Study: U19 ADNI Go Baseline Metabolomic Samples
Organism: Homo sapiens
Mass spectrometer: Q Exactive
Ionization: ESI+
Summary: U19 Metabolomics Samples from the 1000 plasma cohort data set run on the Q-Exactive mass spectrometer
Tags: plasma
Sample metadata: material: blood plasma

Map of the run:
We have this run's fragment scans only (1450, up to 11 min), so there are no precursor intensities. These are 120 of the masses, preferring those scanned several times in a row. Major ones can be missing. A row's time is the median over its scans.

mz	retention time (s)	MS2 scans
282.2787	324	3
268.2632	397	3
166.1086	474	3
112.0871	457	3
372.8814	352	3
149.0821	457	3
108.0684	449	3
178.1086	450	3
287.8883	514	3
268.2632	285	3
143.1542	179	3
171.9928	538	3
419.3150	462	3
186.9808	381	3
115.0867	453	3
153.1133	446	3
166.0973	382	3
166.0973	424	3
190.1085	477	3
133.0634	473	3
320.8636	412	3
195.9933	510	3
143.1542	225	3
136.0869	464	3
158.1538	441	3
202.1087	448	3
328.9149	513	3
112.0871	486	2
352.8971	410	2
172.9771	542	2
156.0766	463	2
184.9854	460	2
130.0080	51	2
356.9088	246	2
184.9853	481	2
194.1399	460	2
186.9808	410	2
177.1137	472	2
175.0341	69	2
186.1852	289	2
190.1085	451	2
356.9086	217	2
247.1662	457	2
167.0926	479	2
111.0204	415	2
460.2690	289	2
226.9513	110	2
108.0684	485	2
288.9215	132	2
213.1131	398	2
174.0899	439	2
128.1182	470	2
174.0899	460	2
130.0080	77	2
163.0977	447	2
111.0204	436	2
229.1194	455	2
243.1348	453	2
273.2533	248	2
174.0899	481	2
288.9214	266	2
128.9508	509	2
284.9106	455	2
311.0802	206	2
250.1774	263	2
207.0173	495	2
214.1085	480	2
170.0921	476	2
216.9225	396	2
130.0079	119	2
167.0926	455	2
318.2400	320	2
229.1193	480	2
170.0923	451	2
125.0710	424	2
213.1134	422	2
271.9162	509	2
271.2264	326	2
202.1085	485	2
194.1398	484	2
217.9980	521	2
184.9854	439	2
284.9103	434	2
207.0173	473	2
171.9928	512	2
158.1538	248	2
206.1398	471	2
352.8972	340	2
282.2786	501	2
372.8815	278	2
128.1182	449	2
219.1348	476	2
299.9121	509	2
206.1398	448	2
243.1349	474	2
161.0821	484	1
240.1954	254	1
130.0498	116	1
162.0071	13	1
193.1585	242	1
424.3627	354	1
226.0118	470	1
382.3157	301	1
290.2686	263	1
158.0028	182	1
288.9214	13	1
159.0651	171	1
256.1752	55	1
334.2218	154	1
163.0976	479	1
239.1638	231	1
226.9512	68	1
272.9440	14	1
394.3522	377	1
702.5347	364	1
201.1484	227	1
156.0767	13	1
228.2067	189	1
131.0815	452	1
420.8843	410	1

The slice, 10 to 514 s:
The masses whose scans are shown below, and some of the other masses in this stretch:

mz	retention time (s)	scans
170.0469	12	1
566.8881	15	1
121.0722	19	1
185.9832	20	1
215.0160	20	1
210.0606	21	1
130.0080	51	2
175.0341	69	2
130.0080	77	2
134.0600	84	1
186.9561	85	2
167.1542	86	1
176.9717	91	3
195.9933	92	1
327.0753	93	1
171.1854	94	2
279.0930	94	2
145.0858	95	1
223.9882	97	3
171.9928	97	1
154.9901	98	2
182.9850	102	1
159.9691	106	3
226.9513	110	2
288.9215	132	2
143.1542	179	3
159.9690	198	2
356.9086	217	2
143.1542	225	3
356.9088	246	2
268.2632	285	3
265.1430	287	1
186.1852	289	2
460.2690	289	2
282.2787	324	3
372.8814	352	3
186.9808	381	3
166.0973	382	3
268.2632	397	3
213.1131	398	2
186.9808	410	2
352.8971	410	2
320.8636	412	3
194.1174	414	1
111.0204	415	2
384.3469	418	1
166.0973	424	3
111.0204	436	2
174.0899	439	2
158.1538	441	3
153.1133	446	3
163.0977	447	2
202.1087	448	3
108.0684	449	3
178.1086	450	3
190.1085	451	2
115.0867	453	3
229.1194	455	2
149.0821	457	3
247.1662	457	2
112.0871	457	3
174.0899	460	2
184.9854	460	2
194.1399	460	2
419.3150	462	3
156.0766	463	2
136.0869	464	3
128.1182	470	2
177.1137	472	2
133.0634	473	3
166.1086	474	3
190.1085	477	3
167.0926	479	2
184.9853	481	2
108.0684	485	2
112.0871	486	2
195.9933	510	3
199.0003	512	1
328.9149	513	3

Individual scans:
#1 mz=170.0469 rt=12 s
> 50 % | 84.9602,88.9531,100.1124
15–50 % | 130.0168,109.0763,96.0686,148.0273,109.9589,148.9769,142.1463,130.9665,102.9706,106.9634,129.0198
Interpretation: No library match. No formula scored well. Low-mass fragments fit 109.0763 C6H9N2+.

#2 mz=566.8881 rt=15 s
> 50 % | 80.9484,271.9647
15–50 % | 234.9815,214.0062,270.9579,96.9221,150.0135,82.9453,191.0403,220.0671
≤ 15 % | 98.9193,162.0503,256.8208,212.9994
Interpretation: Reads as salt cluster ion.

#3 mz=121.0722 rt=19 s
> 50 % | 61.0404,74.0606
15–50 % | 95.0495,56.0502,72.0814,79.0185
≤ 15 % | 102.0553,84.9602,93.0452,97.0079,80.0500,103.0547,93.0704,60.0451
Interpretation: Tentative composition C2H9N4O2+. The call may need more than this one scan. Some main peaks are unassigned, so the spectrum may be mixed.

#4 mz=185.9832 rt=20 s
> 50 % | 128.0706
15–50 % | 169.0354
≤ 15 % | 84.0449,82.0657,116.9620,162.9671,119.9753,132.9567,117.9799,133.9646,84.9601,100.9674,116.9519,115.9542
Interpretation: Reads as inorganic or metal-containing ion.

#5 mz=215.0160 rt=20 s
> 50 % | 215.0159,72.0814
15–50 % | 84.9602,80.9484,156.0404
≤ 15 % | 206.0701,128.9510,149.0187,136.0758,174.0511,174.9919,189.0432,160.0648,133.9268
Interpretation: Tentative composition C6H8NaO7+. This scan alone may not settle the call. Some main peaks are unassigned, so the spectrum may be mixed.

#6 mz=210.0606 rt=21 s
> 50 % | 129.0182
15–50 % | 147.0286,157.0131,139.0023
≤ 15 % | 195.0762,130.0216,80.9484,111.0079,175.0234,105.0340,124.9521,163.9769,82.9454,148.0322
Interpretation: Citric acid, C6H8O7, [M+NH4]+, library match (level 2). SMILES O=C(O)CC(O)(CC(=O)O)C(=O)O. Belongs to Carboxylic acids and derivatives.
Peak assignments: 111.0079 C5H3O3+; 129.0182 C5H5O4+; 147.0286 C5H7O5+; 157.0131 C6H5O5+; 175.0234 C6H7O6+

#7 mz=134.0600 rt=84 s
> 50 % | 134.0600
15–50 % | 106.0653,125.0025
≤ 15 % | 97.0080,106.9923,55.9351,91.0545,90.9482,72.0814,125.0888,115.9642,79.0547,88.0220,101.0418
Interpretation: The ion is C8H8NO+.

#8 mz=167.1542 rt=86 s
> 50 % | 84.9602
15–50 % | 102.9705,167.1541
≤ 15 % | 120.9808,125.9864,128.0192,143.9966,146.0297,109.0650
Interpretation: Tentative composition C10H19N2+. The call may need more than this one scan. Some main peaks are unassigned, so the spectrum may be mixed.

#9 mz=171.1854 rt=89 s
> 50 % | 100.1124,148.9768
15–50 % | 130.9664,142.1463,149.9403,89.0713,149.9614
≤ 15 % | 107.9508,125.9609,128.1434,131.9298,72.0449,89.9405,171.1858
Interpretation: Likely formula C10H22N2 ([M+H]+, ion C10H23N2+). Some main peaks are unassigned, so the spectrum may be mixed.

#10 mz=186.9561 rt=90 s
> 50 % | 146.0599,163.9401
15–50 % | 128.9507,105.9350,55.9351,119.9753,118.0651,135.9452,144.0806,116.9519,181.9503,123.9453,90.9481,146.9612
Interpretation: Reads as inorganic or metal-containing ion.

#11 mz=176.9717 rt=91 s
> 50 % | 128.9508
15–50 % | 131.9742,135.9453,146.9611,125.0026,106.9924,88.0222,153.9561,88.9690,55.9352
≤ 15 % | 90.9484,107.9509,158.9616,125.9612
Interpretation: Reads as inorganic or metal-containing ion.

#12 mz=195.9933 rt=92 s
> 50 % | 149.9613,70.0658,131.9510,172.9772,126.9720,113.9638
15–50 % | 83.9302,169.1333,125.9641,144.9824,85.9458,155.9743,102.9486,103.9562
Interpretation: Reads as inorganic or metal-containing ion.

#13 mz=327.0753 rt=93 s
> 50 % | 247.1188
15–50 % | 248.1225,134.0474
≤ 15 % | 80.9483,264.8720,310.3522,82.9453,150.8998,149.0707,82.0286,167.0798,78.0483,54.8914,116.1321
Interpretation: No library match. Formula candidates: C12H15N4O5S+ 0.39. Neutral losses: SO3 to 247.1188.

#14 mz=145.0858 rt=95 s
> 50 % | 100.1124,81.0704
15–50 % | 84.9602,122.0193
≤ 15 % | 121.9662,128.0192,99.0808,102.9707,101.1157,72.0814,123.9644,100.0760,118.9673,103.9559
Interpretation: Tentative composition C7H13O3+. Some main peaks are unassigned, so the spectrum may be mixed.

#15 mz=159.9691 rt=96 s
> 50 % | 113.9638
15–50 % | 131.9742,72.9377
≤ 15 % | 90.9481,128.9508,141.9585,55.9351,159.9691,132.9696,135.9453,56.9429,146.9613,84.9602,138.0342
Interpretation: Reads as inorganic or metal-containing ion.

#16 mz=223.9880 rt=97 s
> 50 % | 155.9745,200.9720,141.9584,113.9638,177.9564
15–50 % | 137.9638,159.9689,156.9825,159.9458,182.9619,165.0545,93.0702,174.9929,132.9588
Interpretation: Reads as inorganic or metal-containing ion.

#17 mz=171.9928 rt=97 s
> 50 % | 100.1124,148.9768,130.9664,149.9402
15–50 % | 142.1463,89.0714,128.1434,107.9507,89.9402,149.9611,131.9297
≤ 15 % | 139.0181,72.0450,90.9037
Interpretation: Reads as inorganic or metal-containing ion.

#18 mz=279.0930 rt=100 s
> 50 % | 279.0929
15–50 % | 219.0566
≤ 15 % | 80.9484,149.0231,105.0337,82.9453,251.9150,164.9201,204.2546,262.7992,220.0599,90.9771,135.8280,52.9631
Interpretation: The ion is C18H16OP+. This scan alone may not settle the call.

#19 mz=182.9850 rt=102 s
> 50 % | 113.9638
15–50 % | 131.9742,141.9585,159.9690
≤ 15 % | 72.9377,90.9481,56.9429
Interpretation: Reads as inorganic or metal-containing ion.

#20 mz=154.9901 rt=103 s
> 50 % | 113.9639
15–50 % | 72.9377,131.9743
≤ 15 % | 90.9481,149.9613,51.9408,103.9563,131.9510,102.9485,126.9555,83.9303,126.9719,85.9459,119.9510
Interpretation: Reads as inorganic or metal-containing ion.

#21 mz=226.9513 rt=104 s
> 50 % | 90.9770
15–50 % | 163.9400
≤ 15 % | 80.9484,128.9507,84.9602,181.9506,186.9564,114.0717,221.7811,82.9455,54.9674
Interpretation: Reads as salt cluster ion.

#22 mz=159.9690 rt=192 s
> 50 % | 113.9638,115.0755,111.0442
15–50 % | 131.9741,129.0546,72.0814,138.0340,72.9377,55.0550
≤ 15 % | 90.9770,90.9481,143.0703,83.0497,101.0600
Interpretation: Probably not a sample metabolite as such: iron adduct ion, FeC3H6NO3+.

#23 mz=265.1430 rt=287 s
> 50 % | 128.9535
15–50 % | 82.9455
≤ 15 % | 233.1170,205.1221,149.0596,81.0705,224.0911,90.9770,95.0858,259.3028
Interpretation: Tentative composition C15H21O4+. Some main peaks are unassigned, so the spectrum may be mixed.

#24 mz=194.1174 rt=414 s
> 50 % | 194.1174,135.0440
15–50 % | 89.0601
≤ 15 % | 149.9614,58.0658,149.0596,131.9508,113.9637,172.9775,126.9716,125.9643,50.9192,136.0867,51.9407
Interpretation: The ion is C11H16NO2+.
Peak assignments: 58.0658 C3H8N+; 135.0440 C8H7O2+; 149.0596 C9H9O2+; 194.1174 C11H16NO2+ (precursor)

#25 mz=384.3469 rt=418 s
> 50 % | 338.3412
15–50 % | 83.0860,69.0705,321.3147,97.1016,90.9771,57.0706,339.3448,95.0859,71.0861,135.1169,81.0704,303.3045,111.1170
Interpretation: Likely formula C23H45NO3 ([M+H]+, ion C23H46NO3+).
Peak assignments: 57.0706 C4H9+; 69.0705 C5H9+; 71.0861 C5H11+; 81.0704 C6H9+; 83.0860 C6H11+; 95.0859 C7H11+; 97.1016 C7H13+; 111.1170 C8H15+; 135.1169 C10H15+; 303.3045 C22H39+; 321.3147 C22H41O+; 338.3412 C22H44NO+

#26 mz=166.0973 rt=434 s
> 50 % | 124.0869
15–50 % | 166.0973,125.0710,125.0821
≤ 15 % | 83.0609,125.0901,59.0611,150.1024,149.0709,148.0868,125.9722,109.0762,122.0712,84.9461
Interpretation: Likely formula C8H11N3O ([M+H]+, ion C8H12N3O+).
Ranked candidates for C8H11N3O [M+H]+: N-(2,5-dimethylpyrimidin-4-yl)acetamide, CC(=O)Nc1nc(C)ncc1C (in silico) 0.09; CC(=O)Nc1cnc(C)nc1C (in silico) 0.04; CC(=O)Nc1nc(C)cnc1C (in silico) 0.04; something else 0.83
Peak assignments: 59.0611 C2H7N2+; 83.0609 C4H7N2+; 124.0869 C6H10N3+; 125.0710 C6H9N2O+; 148.0868 C8H10N3+; 149.0709 C8H9N2O+; 166.0973 C8H12N3O+ (precursor)

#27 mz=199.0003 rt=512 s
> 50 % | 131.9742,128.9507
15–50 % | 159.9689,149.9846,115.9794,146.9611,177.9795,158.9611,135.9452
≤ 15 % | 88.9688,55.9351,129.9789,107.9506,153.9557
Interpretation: Reads as inorganic or metal-containing ion.

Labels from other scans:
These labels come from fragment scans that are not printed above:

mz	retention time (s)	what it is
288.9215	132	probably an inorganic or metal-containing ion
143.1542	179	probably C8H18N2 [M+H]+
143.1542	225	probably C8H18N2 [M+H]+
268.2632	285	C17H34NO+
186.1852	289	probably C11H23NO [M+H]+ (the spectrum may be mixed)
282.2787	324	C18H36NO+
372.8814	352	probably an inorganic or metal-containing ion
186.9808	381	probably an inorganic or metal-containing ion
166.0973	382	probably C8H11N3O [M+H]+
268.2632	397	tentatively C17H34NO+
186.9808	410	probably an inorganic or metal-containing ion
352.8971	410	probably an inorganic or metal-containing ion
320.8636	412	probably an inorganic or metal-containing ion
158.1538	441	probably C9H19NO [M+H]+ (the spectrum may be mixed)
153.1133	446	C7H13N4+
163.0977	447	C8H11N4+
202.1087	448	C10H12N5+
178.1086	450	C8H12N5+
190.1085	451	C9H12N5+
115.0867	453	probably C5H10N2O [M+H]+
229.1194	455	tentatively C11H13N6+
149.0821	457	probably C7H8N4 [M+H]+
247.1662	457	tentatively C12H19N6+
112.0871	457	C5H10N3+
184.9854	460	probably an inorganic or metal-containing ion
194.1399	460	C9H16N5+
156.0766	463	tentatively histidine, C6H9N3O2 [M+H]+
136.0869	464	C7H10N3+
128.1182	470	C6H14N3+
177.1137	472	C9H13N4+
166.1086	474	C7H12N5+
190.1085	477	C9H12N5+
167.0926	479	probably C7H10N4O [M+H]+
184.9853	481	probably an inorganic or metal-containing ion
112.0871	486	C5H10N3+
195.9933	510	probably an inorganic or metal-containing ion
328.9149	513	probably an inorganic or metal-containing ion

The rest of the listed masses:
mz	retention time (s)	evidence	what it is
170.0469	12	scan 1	unlabelled
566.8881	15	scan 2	probably a salt cluster ion
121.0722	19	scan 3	tentatively C2H9N4O2+ (the spectrum may be mixed)
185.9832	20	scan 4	probably an inorganic or metal-containing ion
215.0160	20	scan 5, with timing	probably [M+Na]+ of the molecule that gives 210.0606 (putatively Citric acid)
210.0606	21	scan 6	putatively Citric acid, C6H8O7 [M+NH4]+
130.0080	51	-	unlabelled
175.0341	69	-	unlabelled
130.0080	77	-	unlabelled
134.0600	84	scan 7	probably C8H8NO+
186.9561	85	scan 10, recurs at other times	probably an inorganic or metal-containing ion (perhaps background, or a peak's tail)
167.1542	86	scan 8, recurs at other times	tentatively C10H19N2+ (the spectrum may be mixed) (perhaps background, or a peak's tail)
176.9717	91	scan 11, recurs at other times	probably an inorganic or metal-containing ion (perhaps background, or a peak's tail)
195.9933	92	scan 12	probably an inorganic or metal-containing ion
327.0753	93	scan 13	unlabelled
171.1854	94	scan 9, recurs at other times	probably C10H22N2 [M+H]+ (the spectrum may be mixed) (perhaps background, or a peak's tail)
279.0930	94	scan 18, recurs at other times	probably C18H16OP+ (perhaps background, or a peak's tail)
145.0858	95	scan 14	tentatively C7H13O3+ (the spectrum may be mixed)
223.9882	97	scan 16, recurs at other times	probably an inorganic or metal-containing ion (perhaps background, or a peak's tail)
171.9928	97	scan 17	probably an inorganic or metal-containing ion
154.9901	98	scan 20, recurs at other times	probably an inorganic or metal-containing ion (perhaps background, or a peak's tail)
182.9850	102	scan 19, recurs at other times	probably an inorganic or metal-containing ion (perhaps background, or a peak's tail)
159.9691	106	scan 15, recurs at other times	probably an inorganic or metal-containing ion (perhaps background, or a peak's tail)
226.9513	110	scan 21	probably a salt cluster ion
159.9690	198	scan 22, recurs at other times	probably an iron adduct ion (perhaps background, or a peak's tail)
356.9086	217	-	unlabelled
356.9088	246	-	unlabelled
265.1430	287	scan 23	tentatively C15H21O4+ (the spectrum may be mixed)
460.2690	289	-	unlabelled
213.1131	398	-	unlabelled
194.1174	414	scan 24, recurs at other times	C11H16NO2+ (perhaps background, or a peak's tail)
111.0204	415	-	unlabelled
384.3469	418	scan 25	probably C23H45NO3 [M+H]+
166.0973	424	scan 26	probably C8H11N3O [M+H]+
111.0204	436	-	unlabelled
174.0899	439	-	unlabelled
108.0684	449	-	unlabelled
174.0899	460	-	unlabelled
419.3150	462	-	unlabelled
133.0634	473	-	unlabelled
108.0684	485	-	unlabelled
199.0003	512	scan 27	probably an inorganic or metal-containing ion

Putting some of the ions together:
- At 21 s, 2 masses probably come from one molecule, putatively Citric acid (C6H8O7): 210.0606 [M+NH4]+ and 215.0160 [M+Na]+.